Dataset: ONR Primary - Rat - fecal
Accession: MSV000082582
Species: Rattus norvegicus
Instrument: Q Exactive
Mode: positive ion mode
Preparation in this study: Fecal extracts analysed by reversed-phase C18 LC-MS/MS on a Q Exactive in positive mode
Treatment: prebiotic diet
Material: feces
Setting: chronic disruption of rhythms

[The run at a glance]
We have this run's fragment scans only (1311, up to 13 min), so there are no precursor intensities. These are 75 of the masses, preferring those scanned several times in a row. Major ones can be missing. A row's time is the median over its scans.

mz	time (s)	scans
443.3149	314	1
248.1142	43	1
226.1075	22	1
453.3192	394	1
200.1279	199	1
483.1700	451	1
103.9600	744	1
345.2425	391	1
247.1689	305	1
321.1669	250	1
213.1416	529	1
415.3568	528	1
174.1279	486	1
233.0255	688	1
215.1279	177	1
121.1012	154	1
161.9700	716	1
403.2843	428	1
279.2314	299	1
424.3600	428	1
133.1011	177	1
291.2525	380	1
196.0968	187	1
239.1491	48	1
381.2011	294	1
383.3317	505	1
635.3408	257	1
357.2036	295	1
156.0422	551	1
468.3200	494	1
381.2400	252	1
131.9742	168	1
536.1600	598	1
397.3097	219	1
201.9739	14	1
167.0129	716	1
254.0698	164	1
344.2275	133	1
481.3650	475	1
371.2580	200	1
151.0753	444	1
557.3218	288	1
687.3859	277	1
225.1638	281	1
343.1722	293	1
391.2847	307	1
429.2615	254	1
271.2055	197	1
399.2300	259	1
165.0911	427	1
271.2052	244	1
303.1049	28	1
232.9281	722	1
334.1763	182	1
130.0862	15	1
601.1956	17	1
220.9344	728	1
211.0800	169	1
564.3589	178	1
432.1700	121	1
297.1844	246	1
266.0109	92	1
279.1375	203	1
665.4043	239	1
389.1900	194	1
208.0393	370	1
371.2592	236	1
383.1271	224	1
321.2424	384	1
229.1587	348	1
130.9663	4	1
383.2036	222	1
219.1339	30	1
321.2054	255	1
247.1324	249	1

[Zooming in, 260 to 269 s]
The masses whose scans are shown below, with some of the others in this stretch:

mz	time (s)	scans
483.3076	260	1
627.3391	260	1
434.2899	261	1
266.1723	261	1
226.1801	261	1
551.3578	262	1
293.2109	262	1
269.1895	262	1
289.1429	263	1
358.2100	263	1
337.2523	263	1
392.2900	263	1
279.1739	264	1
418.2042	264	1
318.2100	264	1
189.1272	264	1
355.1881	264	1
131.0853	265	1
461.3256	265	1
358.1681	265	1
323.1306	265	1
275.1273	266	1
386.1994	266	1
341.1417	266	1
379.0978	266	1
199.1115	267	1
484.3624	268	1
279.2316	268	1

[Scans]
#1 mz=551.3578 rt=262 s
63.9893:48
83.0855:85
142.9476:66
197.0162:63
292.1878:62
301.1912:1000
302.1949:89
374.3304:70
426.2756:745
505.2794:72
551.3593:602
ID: Best ion formula, uncertain: C32H47N4O4+.
Peaks: 551.3593 C32H47N4O4+ precursor; 426.2756 C25H36N3O3+; 301.1912 C18H25N2O2+; 83.0855 C6H11+

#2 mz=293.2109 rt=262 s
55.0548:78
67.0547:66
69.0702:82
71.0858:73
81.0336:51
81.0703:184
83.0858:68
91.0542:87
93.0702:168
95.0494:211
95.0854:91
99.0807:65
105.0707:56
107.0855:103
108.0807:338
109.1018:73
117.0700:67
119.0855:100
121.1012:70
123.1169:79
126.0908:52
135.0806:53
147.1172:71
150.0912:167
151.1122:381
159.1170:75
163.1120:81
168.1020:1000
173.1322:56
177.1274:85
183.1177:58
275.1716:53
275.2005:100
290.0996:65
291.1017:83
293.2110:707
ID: The ion is C18H29O3+.

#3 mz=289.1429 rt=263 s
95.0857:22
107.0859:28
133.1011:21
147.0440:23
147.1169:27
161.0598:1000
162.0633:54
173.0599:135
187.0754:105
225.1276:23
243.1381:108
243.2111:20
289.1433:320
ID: Tentatively CC1(C(=O)O)CCCC2(C)c3ccc(O)cc3C(=O)CC12 (C17H20O4, [M+H]+). Class: Prenol lipids.
Peaks: 289.1433 C17H21O4+ precursor; 243.1381 C16H19O2+ loss of CH2O2; 187.0754 C12H11O2+; 173.0599 C11H9O2+; 161.0598 C10H9O2+
Ranked candidates for C17H20O4 [M+H]+: CC1(C(=O)O)CCCC2(C)c3ccc(O)cc3C(=O)CC12, p=66%; CC1(C(=O)O)CCCC2(C)c3cc(O)ccc3C(=O)CC12 (in silico), p=3%; other, p=31%

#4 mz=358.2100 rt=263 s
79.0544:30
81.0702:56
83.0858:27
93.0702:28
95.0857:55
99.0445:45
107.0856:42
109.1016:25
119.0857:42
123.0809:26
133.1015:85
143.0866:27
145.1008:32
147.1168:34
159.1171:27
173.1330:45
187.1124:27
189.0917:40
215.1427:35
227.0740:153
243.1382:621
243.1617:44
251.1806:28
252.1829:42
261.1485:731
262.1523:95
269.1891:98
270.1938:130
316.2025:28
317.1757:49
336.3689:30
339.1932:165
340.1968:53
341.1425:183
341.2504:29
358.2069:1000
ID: Low-mass fragments fit 173.1330 C13H17+, 133.1015 C10H13+, 119.0857 C9H11+, 107.0856 C8H11+, 99.0445 C5H7O2+, 95.0857 C7H11+, 81.0702 C6H9+.

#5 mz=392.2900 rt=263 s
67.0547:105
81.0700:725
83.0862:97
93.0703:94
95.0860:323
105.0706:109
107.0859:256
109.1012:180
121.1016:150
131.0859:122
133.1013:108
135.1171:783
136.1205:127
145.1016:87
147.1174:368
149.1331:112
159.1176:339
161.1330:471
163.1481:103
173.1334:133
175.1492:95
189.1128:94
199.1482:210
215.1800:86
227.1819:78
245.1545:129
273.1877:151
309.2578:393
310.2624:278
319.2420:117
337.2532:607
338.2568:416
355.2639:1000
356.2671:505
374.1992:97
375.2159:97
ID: Low-mass fragments fit 173.1334 C13H17+, 163.1481 C12H19+, 161.1330 C12H17+, 159.1176 C12H15+, 149.1331 C11H17+, 147.1174 C11H15+, 145.1016 C11H13+, 135.1171 C10H15+, 133.1013 C10H13+, 131.0859 C10H11+, 121.1016 C9H13+, 109.1012 C8H13+, 107.0859 C8H11+, 105.0706 C8H9+, 95.0860 C7H11+, 93.0703 C7H9+, 83.0862 C6H11+, 81.0700 C6H9+, 67.0547 C5H7+.

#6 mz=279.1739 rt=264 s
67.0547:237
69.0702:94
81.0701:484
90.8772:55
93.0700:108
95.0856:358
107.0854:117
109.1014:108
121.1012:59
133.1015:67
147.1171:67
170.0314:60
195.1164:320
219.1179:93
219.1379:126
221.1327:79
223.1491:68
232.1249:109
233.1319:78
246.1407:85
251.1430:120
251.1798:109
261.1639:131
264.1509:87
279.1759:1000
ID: Best ion formula, uncertain: C20H23O+.
Peaks: 279.1759 C20H23O+ precursor; 264.1509 C19H20O+•; 261.1639 C20H21+ loss of H2O; 251.1798 C19H23+ loss of CO; 251.1430 C18H19O+ loss of C2H4; 246.1407 C19H18+•; 233.1319 C18H17+ loss of C2H6O; 232.1249 C18H16+•; 223.1491 C17H19+ loss of C3H4O; 221.1327 C17H17+ loss of C3H6O; 219.1179 C17H15+ loss of C3H8O; 195.1164 C15H15+ loss of C5H8O; 147.1171 C11H15+; 133.1015 C10H13+; 121.1012 C9H13+; 109.1014 C8H13+; 107.0854 C8H11+; 95.0856 C7H11+; 93.0700 C7H9+; 81.0701 C6H9+; 69.0702 C5H9+; 67.0547 C5H7+

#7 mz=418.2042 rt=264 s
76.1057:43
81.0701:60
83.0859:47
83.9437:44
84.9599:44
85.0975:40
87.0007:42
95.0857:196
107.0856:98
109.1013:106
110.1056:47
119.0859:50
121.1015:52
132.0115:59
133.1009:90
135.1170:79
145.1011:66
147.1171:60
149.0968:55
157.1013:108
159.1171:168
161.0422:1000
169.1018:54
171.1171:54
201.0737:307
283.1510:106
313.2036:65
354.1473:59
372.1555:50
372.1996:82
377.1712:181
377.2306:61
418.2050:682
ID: The ion is C23H32NO4S+.
Peaks: 418.2050 C23H32NO4S+ precursor; 372.1996 C22H30NO2S+ loss of CH2O2; 283.1510 C19H23S+; 201.0737 C13H13S+; 171.1171 C13H15+; 169.1018 C13H13+; 161.0422 C10H9S+; 159.1171 C12H15+; 157.1013 C12H13+; 149.0968 C10H13O+; 147.1171 C11H15+; 145.1011 C11H13+; 135.1170 C10H15+; 133.1009 C10H13+; 132.0115 C4H6NO2S+; 121.1015 C9H13+; 119.0859 C9H11+; 109.1013 C8H13+; 107.0856 C8H11+; 95.0857 C7H11+; 83.0859 C6H11+; 81.0701 C6H9+

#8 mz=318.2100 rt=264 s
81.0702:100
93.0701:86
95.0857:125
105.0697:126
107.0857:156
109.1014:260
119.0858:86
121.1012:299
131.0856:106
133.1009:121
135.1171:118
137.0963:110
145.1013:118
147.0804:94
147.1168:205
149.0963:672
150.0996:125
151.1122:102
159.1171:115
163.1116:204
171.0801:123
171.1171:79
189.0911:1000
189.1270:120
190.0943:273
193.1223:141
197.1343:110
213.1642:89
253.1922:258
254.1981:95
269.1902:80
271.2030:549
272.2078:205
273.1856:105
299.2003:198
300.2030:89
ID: Low-mass fragments fit 109.1014 C8H13+, 107.0857 C8H11+, 105.0697 C8H9+, 95.0857 C7H11+, 93.0701 C7H9+, 81.0702 C6H9+.

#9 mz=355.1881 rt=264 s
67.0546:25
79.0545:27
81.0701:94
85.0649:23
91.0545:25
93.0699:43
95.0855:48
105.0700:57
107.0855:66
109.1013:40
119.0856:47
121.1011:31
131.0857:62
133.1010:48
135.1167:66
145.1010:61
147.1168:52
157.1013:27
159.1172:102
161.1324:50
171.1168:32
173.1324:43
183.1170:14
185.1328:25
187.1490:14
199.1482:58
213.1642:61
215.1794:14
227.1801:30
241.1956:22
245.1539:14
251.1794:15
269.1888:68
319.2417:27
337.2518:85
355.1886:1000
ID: Ion C20H28NaO4+, likely [M+Na]+ of C20H28O4; structure open.
Peaks: 355.1886 C20H28NaO4+ precursor; 269.1888 C17H26NaO+ loss of C3H2O3; 251.1794 C19H23+; 245.1539 C16H21O2+; 241.1956 C18H25+; 227.1801 C17H23+; 215.1794 C16H23+; 213.1642 C16H21+; 199.1482 C15H19+; 187.1490 C14H19+; 185.1328 C14H17+; 183.1170 C14H15+; 173.1324 C13H17+; 171.1168 C13H15+; 161.1324 C12H17+; 159.1172 C12H15+; 157.1013 C12H13+; 147.1168 C11H15+; 145.1010 C11H13+; 135.1167 C10H15+; 133.1010 C10H13+; 131.0857 C10H11+; 121.1011 C9H13+; 119.0856 C9H11+; 109.1013 C8H13+; 107.0855 C8H11+; 105.0700 C8H9+; 95.0855 C7H11+; 93.0699 C7H9+; 91.0545 C7H7+; 85.0649 C5H9O+; 81.0701 C6H9+; 79.0545 C6H7+; 67.0546 C5H7+

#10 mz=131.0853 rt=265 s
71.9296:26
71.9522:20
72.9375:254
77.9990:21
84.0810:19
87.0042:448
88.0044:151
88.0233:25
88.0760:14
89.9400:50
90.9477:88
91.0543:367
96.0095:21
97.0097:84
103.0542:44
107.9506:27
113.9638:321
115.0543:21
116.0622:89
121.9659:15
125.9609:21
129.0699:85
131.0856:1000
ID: Best ion formula, uncertain: C10H11+.

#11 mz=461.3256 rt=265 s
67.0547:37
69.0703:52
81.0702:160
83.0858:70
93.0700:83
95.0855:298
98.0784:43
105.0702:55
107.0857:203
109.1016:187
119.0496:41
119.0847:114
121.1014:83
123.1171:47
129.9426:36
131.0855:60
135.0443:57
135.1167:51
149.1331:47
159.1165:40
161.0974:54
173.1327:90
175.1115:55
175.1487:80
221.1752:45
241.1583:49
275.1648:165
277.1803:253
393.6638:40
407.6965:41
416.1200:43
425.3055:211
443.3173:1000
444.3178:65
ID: The ion is C28H45O5+.
Peaks: 443.3173 C28H43O4+ loss of H2O; 425.3055 C28H41O3+ loss of 2 H2O; 277.1803 C17H25O3+; 275.1648 C17H23O3+; 241.1583 C17H21O+; 221.1752 C11H25O4+; 175.1487 C13H19+; 175.1115 C12H15O+; 173.1327 C13H17+; 159.1165 C12H15+; 149.1331 C11H17+; 135.1167 C10H15+; 135.0443 C8H7O2+; 131.0855 C10H11+; 123.1171 C9H15+; 121.1014 C9H13+; 119.0847 C9H11+; 119.0496 C8H7O+; 109.1016 C8H13+; 107.0857 C8H11+; 105.0702 C8H9+; 95.0855 C7H11+; 93.0700 C7H9+; 83.0858 C6H11+; 81.0702 C6H9+; 69.0703 C5H9+

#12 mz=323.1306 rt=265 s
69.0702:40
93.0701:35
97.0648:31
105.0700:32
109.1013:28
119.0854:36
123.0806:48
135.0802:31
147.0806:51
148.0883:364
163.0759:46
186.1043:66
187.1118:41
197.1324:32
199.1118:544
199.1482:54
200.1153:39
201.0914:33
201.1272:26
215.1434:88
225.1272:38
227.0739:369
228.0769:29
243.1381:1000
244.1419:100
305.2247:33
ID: Tentative formulas, best first: C17H23O4S+ 0.72. Under C17H23O4S+: assigned ions: 243.1381 C16H19O2+, 227.0739 C11H15O3S+, 215.1434 C15H19O+, 199.1482 C15H19+, 199.1118 C14H15O+, 187.1118 C13H15O+, 163.0759 C10H11O2+, 147.0806 C10H11O+, 123.0806 C8H11O+, 69.0702 C5H9+.

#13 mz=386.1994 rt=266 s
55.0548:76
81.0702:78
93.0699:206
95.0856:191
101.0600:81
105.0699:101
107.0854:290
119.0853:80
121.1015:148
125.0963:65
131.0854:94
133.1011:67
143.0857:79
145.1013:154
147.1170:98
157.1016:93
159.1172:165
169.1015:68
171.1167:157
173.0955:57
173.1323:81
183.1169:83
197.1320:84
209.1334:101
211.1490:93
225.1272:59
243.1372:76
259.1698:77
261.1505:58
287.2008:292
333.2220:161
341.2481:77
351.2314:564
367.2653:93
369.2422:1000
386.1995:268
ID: Low-mass fragments fit 173.1323 C13H17+, 171.1167 C13H15+, 169.1015 C13H13+, 159.1172 C12H15+, 157.1016 C12H13+, 147.1170 C11H15+, 145.1013 C11H13+, 143.0857 C11H11+, 133.1011 C10H13+, 131.0854 C10H11+, 125.0963 C8H13O+, 121.1015 C9H13+, 119.0853 C9H11+, 107.0854 C8H11+, 105.0699 C8H9+, 101.0600 C5H9O2+, 95.0856 C7H11+, 93.0699 C7H9+, 81.0702 C6H9+, 55.0548 C4H7+.

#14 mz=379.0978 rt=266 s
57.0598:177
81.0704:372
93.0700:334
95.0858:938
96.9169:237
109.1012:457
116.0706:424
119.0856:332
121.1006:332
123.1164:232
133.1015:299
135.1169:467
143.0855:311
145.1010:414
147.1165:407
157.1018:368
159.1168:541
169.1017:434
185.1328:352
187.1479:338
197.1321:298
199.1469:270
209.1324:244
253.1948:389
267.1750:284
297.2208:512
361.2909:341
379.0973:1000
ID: Ion C17H24KO5S+, likely [M+K]+ of C17H24O5S; structure open. Another ion of the same compound would help confirm this.
Peaks: 379.0973 C17H24KO5S+ precursor; 209.1324 C16H17+; 197.1321 C15H17+; 187.1479 C14H19+; 185.1328 C14H17+; 169.1017 C13H13+; 159.1168 C12H15+; 157.1018 C12H13+; 147.1165 C11H15+; 145.1010 C11H13+; 143.0855 C11H11+; 135.1169 C10H15+; 133.1015 C10H13+; 123.1164 C9H15+; 121.1006 C9H13+; 119.0856 C9H11+; 109.1012 C8H13+; 95.0858 C7H11+; 93.0700 C7H9+; 81.0704 C6H9+

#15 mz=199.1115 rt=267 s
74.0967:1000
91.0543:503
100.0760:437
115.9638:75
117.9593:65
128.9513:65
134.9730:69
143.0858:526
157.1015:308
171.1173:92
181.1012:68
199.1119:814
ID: The ion is C14H15O+. A better scan would help confirm this.

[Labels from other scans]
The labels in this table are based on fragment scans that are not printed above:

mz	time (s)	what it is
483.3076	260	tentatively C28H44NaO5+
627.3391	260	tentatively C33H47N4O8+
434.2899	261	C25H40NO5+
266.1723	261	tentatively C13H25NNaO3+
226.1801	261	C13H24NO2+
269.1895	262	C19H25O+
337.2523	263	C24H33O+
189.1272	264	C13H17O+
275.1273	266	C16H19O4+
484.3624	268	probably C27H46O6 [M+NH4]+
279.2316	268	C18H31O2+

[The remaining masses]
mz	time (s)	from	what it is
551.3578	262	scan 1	tentatively C32H47N4O4+
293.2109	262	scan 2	probably C18H29O3+
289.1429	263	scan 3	tentatively CC1(C(=O)O)CCCC2(C)c3ccc(O)cc3C(=O)CC12, C17H20O4 [M+H]+
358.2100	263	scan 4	no label
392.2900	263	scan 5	no label
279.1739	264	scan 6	tentatively C20H23O+
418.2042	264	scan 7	C23H32NO4S+
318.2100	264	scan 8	no label
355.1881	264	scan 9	probably C20H28O4 [M+Na]+
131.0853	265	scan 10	tentatively C10H11+
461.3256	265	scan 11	C28H45O5+
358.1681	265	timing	probably [M+NH4]+ of the molecule that gives 379.0978 (C17H24O5S)
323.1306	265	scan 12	no label
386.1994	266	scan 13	no label
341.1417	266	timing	probably [M+H]+ of the molecule that gives 379.0978 (C17H24O5S)
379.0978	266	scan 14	probably C17H24O5S [M+K]+
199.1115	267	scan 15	probably C14H15O+

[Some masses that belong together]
- At 266 s, 3 masses probably come from one molecule, C17H24O5S: 379.0978 [M+K]+, 341.1417 [M+H]+ and 358.1681 [M+NH4]+.